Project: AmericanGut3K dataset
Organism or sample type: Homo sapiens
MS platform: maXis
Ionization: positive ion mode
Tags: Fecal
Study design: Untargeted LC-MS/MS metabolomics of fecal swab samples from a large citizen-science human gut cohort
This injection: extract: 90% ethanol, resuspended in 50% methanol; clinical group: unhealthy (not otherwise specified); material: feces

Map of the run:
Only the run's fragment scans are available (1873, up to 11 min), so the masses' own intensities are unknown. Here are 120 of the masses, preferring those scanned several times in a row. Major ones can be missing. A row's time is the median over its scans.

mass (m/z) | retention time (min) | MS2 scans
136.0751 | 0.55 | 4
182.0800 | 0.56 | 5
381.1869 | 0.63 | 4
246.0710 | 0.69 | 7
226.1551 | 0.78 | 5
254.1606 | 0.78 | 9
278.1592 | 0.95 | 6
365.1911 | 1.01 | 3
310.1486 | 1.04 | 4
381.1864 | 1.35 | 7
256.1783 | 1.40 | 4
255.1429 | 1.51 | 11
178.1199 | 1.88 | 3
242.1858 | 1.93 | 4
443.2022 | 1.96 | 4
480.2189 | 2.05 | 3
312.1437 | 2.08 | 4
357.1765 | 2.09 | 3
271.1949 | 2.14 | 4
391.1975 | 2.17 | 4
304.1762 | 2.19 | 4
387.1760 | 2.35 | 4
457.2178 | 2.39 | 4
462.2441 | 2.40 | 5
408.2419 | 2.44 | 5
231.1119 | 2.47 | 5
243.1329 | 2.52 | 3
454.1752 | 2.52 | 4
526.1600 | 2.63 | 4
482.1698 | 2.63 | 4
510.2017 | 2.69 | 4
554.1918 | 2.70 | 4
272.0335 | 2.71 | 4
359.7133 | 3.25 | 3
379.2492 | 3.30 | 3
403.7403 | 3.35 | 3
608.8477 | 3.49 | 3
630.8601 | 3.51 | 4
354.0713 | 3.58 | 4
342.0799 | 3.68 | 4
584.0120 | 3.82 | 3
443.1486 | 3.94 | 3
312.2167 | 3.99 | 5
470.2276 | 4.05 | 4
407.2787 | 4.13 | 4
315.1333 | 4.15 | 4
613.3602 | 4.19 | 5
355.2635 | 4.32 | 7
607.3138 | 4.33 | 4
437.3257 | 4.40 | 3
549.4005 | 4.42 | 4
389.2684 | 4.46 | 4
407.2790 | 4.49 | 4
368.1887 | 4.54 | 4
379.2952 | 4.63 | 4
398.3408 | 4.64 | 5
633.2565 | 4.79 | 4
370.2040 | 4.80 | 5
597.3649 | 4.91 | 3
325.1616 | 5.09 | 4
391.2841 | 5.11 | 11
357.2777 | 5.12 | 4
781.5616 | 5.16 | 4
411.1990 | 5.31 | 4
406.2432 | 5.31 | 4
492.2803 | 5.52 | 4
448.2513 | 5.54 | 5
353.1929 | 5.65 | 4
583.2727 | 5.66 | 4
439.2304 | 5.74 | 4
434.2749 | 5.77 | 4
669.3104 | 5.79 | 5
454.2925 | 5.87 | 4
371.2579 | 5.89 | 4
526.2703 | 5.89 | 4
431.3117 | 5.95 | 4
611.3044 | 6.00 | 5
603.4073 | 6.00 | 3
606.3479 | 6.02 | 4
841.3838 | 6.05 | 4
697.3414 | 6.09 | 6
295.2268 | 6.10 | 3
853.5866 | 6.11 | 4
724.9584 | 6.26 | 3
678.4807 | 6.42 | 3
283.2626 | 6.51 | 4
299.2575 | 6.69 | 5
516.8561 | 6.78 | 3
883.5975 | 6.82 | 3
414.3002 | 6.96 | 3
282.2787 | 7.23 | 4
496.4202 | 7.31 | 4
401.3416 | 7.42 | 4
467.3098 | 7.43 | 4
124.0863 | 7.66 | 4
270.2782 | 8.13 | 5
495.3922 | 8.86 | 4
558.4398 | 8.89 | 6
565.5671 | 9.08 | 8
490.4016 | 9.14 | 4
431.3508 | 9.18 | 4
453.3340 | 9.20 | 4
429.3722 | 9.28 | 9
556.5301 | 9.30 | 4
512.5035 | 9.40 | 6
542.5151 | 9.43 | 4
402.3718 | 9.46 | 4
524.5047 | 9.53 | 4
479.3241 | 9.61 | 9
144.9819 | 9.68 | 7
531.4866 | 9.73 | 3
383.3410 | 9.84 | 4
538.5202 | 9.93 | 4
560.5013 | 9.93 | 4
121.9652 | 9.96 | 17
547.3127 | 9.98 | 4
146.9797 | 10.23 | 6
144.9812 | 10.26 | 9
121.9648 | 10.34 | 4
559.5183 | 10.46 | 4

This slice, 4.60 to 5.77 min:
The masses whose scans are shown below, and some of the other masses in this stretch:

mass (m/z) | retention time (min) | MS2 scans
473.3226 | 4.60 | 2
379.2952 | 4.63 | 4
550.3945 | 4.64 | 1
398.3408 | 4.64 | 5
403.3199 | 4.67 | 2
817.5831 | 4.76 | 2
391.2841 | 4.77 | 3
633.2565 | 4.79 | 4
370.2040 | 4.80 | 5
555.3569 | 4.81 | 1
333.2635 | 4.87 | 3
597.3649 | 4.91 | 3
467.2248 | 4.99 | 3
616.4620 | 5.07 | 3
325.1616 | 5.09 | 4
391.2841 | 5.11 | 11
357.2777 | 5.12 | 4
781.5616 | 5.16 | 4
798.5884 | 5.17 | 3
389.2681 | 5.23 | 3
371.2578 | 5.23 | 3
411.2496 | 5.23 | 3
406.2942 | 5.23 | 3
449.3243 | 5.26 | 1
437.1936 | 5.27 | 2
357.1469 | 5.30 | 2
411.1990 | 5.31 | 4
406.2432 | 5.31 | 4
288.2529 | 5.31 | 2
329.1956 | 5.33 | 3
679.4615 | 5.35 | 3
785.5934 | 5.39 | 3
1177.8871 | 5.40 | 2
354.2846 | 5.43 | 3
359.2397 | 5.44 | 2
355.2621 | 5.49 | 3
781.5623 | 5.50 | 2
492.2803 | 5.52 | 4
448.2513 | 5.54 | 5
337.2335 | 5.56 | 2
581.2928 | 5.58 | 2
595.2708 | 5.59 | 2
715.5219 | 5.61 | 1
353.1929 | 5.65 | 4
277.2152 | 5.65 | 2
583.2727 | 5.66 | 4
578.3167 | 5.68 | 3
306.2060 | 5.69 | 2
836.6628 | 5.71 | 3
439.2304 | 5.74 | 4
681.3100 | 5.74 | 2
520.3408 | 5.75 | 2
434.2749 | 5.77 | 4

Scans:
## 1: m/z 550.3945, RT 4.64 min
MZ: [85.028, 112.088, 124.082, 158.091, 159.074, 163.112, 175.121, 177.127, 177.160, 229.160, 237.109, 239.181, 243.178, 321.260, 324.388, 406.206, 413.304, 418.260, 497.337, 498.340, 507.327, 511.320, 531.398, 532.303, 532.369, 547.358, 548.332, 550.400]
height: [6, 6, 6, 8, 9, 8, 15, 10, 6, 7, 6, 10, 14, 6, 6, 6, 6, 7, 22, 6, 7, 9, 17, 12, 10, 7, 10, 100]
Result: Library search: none. No formula scored well. Low-mass fragments fit 163.112 C11H15O+, 85.028 C4H5O2+.

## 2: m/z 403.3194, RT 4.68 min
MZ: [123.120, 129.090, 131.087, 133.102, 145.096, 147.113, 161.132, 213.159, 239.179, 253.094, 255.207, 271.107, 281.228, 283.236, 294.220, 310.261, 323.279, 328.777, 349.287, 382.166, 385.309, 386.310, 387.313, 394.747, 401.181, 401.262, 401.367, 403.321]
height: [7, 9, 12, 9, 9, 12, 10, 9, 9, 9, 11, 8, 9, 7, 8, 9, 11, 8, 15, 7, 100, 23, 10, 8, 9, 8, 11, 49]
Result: Assigned product ions: 385.309 C26H41O2+, 349.287 C26H37+, 255.207 C19H27+, 161.132 C12H17+, 129.090 C7H13O2+. The ion is C26H43O3+. Confidence 0.92. Likely class: Steroids and steroid derivatives.

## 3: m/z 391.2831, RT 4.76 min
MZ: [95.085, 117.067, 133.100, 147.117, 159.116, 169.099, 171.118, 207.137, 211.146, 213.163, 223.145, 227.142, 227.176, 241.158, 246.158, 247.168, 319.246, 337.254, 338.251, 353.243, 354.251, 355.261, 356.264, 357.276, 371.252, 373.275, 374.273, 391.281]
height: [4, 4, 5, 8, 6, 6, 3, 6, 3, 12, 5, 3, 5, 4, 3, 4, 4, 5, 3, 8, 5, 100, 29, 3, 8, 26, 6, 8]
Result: Level 3: C24H40O5 | [M+H-H2O]+ | cholic acid or isomer | CC(CCC(=O)O)C1CCC2C3C(O)CC4CC(O)CCC4(C)C3CC(O)C12C. Belongs to Lipids and lipid-like molecules > Steroids and steroid derivatives.

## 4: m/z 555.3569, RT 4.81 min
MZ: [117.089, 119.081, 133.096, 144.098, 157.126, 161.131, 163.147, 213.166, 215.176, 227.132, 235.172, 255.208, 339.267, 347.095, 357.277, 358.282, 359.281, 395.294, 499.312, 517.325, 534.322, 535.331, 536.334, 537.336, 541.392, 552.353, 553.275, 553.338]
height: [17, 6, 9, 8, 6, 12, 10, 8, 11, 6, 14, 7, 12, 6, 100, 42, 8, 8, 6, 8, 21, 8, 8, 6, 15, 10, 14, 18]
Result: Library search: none. Ranked ion formulas (unconfirmed): C36H47N2O3+, score 0.08. Low-mass fragments fit 163.147 C12H19+.

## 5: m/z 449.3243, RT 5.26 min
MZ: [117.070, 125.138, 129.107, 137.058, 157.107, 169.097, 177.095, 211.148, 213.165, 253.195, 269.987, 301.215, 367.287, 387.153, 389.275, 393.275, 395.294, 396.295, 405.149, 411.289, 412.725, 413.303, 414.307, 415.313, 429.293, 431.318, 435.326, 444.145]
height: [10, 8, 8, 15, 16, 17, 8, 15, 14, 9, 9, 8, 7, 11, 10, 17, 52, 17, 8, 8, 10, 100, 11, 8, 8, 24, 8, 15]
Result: The ion is C27H45O5+. Confidence 0.97.

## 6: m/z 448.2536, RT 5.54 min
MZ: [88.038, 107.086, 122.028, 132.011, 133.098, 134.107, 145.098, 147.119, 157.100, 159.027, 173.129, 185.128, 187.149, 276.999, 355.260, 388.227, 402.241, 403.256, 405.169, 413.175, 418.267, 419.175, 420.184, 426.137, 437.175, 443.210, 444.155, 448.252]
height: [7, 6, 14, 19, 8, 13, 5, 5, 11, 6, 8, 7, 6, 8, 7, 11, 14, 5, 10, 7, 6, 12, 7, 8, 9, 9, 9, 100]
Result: Assigned ions: 157.100 C12H13+, 107.086 C8H11+, 88.038 C3H6NO2+. Ion formula probably C21H38NO9+.

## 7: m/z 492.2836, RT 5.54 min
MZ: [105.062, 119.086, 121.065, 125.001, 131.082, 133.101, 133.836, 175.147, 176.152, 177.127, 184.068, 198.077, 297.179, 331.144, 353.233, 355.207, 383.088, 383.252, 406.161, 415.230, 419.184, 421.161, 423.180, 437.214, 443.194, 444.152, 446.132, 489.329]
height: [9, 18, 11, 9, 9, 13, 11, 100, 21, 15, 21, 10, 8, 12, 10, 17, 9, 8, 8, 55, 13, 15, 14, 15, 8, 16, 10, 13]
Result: Ion C23H42NO10+, likely [M+NH4]+ of C23H38O10; structure open. This scan alone may not settle the call. Confidence 0.81.

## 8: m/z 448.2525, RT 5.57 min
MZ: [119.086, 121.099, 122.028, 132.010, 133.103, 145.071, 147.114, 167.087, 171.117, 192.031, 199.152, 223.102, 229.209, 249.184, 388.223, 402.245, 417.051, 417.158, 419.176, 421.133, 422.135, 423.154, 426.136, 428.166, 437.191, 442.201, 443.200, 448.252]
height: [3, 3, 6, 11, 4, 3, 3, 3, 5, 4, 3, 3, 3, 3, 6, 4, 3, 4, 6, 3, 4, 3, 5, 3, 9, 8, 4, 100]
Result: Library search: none. No formula scored well. Losses from the precursor: CH2O2 to 402.245. Low-mass fragments fit 119.086 C9H11+.

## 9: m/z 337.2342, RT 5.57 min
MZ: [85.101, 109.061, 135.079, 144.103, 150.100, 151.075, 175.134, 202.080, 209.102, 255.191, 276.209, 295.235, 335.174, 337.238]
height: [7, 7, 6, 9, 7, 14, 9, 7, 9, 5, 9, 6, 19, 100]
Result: Ion formula probably C20H33O4+. This scan alone may not settle the call.

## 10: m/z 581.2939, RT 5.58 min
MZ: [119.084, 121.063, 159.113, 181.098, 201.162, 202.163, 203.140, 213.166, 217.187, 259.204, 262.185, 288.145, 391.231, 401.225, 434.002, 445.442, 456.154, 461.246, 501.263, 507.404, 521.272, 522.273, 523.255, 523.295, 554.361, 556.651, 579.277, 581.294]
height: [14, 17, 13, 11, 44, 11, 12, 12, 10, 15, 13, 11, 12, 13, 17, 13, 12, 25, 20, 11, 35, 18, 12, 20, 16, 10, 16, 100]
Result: Ion formula probably C30H45O11+. This scan alone may not settle the call.

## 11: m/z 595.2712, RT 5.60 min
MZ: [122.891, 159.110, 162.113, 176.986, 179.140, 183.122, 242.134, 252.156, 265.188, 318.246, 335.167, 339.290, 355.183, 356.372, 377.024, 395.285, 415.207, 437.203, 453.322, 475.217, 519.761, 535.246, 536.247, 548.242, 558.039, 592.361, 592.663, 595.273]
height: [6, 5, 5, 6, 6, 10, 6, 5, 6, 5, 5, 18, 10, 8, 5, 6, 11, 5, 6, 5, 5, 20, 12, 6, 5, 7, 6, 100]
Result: Ion formula probably C28H44NaO12+. This scan alone may not settle the call.

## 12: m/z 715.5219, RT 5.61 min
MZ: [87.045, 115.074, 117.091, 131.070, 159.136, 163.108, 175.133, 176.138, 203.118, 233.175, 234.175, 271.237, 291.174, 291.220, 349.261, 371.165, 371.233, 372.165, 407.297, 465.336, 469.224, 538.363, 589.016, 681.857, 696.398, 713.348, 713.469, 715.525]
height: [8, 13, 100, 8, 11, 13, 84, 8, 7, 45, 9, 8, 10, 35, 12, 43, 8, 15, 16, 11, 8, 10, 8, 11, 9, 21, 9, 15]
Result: [M+H]+ of C36H74O13, probably PPG (12), CC(O)COC(C)COC(C)COC(C)COC(C)COC(C)COC(C)COC(C)COC(C)COC(C)COC(C)COC(C)CO. Confidence 0.79. Likely class: Organooxygen compounds.
Candidates for C36H74O13 [M+H]+, with the chance of each: PPG (12), CC(O)COC(C)COC(C)COC(C)COC(C)COC(C)COC(C)COC(C)COC(C)COC(C)COC(C)COC(C)CO, p=0.79; not listed, p=0.21

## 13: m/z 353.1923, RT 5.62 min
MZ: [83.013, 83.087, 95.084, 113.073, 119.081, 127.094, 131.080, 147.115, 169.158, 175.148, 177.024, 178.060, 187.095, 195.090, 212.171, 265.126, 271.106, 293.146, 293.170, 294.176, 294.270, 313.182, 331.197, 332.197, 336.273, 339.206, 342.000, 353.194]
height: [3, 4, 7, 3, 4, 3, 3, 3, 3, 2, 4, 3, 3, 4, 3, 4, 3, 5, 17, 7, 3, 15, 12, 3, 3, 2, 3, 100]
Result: Ion formula probably C17H30NaO6+. This scan alone may not settle the call.

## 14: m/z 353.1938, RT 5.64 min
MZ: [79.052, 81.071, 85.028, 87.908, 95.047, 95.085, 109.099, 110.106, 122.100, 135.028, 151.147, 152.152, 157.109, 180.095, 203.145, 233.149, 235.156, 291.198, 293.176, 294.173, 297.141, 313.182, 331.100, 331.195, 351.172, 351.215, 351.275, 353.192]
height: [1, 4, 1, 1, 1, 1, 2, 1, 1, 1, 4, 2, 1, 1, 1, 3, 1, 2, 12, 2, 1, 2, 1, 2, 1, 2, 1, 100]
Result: The ion is C17H30NaO6+. This scan alone may not settle the call. Confidence 0.93.

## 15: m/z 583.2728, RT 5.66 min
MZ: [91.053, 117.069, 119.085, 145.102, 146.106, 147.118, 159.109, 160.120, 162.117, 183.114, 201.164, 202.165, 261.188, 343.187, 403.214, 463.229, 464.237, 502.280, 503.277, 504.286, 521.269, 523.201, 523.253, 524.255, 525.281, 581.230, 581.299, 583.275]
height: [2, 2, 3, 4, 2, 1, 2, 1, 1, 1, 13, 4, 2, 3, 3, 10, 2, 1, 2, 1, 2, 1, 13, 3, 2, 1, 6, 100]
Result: Ion formula probably C27H44NaO12+. This scan alone may not settle the call. Confidence 0.80.

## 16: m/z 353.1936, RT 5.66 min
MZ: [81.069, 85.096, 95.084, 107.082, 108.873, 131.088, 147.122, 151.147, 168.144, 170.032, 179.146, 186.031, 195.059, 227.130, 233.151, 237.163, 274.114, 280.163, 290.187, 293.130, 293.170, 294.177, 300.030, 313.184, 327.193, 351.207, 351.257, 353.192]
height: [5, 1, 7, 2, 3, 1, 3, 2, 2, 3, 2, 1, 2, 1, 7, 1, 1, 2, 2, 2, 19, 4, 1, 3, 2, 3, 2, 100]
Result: Ion formula probably C17H30NaO6+. Confidence 0.51.

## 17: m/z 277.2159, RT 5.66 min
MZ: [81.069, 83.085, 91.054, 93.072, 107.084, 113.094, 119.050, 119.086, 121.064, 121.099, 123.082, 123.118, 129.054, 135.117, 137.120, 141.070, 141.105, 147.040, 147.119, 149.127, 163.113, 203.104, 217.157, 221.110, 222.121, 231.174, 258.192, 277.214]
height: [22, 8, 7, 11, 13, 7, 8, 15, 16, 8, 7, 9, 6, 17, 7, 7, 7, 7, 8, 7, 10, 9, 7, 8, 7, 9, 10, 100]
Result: The ion is C18H29O2+.

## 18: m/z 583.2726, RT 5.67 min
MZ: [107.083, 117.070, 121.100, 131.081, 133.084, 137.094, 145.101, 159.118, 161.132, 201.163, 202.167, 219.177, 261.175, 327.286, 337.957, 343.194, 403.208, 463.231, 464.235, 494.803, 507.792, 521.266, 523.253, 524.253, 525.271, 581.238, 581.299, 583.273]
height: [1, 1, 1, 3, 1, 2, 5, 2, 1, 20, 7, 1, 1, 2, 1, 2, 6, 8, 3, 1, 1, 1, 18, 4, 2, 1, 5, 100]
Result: Ion C27H44NaO12+, likely [M+Na]+ of C27H44O12; structure open. Confidence 0.72.

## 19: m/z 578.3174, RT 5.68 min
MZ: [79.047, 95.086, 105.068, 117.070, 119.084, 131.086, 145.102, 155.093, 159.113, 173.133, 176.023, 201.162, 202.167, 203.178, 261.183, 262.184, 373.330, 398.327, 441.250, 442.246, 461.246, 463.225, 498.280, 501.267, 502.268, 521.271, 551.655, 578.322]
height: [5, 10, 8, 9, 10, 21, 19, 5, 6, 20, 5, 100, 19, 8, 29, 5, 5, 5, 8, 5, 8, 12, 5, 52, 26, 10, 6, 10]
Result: Comes out with scan 18, and together they fit one molecule, C27H44O12, as [M+Na]+ there and [M+NH4]+ here. The ion is then C27H48NO12+.

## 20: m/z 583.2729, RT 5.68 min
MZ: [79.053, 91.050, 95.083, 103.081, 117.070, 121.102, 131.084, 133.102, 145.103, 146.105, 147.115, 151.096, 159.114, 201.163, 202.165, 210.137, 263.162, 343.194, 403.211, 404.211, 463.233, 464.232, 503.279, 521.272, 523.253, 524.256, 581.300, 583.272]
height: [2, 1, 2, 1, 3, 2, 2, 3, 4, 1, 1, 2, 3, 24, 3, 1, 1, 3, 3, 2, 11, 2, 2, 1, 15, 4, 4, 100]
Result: Ion formula probably C27H44NaO12+. This scan alone may not settle the call. Confidence 0.81.

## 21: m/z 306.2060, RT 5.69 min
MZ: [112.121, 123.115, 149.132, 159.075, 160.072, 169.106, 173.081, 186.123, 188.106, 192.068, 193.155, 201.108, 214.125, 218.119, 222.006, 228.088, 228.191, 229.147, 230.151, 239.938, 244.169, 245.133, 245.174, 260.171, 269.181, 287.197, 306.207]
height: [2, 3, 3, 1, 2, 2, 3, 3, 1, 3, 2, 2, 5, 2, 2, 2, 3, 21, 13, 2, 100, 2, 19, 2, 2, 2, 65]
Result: Ion C18H28NO3+, likely [M+H]+ of C18H27NO3; structure open. This scan alone may not settle the call. Confidence 0.91.
Candidates for C18H27NO3 [M+H]+, with the chance of each: Droxypropine, CCC(=O)C1(c2ccccc2)CCN(CCOCCO)CC1, p=0.42; not listed, p=0.58

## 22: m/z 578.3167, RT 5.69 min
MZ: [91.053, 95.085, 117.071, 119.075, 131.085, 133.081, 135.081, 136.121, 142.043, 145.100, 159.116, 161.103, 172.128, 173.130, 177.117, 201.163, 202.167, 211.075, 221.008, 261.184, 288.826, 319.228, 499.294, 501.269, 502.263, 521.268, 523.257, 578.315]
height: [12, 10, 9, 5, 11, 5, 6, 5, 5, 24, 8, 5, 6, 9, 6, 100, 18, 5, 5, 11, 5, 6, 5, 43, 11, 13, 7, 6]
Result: Elutes with scan 18, and the two masses fit one molecule, C27H44O12, as [M+Na]+ there and [M+NH4]+ here. The ion is then C27H48NO12+.

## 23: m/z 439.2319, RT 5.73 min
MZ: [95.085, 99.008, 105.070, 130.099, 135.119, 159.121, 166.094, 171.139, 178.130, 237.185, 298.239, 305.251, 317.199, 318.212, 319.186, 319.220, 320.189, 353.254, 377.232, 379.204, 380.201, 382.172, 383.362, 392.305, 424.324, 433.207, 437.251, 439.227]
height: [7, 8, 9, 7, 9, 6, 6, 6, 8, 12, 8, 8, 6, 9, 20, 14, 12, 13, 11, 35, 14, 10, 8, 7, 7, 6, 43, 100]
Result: The ion is C21H36NaO8+. This scan alone may not settle the call.

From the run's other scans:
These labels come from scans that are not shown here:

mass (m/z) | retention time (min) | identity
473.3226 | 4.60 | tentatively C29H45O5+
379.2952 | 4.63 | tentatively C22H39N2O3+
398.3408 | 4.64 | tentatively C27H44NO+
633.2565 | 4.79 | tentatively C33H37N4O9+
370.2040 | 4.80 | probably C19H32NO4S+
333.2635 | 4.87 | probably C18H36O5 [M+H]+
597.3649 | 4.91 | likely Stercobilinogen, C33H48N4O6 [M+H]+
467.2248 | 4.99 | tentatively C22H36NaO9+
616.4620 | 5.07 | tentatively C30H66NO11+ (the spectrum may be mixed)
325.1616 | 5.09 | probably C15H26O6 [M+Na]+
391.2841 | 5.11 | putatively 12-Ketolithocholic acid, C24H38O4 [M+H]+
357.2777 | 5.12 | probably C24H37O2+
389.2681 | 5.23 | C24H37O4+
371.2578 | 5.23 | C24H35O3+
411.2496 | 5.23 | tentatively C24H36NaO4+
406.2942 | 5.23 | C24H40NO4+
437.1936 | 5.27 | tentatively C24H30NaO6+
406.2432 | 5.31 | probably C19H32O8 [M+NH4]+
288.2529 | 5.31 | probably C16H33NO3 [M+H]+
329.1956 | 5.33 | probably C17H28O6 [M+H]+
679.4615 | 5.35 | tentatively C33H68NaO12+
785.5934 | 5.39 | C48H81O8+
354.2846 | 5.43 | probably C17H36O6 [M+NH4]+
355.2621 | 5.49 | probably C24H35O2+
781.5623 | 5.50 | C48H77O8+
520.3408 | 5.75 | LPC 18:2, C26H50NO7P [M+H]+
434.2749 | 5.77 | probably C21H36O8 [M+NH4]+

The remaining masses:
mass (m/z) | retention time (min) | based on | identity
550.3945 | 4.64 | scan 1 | unassigned
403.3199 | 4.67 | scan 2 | C26H43O3+
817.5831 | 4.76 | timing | probably [2M+H]+ of the molecule that gives 391.2841 (tentatively cholic acid or an isomer)
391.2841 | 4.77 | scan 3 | tentatively cholic acid or an isomer, C24H40O5 [M+H-H2O]+
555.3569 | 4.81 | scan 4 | unassigned
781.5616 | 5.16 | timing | probably [2M+H]+ of the molecule that gives 391.2841 (putatively 12-Ketolithocholic acid)
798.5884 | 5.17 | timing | probably [2M+NH4]+ of the molecule that gives 391.2841 (putatively 12-Ketolithocholic acid)
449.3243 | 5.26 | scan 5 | C27H45O5+
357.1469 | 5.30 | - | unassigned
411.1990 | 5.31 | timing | probably [M+Na]+ of the molecule that gives 406.2432 (C19H32O8)
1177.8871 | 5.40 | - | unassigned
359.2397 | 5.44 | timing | probably [M+Na]+ of the molecule that gives 354.2846 (C17H36O6)
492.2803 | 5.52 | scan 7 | probably C23H38O10 [M+NH4]+
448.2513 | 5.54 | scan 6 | tentatively C21H38NO9+
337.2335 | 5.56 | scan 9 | tentatively C20H33O4+
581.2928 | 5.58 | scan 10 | tentatively C30H45O11+
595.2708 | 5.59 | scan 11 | tentatively C28H44NaO12+
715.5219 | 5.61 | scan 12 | likely PPG (12), C36H74O13 [M+H]+, usually a lab contaminant
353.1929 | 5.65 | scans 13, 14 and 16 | tentatively C17H30NaO6+
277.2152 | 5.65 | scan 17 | probably C18H29O2+
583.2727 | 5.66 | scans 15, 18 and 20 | probably C27H44O12 [M+Na]+
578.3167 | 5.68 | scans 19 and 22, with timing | probably [M+NH4]+ of the molecule that gives 583.2727 (C27H44O12)
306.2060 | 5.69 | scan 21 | probably C18H27NO3 [M+H]+
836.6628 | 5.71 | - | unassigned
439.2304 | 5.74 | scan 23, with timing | probably [M+Na]+ of the molecule that gives 434.2749 (C21H36O8)
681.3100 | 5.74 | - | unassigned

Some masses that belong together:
- At 4.77 min, 2 masses probably come from one molecule, tentatively cholic acid or an isomer (C24H40O5): 391.2841 [M+H-H2O]+ and 817.5831 [2M+H]+.
- At 5.11 min, 3 masses probably come from one molecule, putatively 12-Ketolithocholic acid (C24H38O4): 391.2841 [M+H]+, 781.5616 [2M+H]+ and 798.5884 [2M+NH4]+.
- At 5.31 min, 2 masses probably come from one molecule, C19H32O8: 406.2432 [M+NH4]+ and 411.1990 [M+Na]+.
- At 5.43 min, 2 masses probably come from one molecule, C17H36O6: 354.2846 [M+NH4]+ and 359.2397 [M+Na]+.
- At 5.66 min, 2 masses probably come from one molecule, C27H44O12: 583.2727 [M+Na]+ and 578.3167 [M+NH4]+.
- At 5.77 min, 2 masses probably come from one molecule, C21H36O8: 434.2749 [M+NH4]+ and 439.2304 [M+Na]+.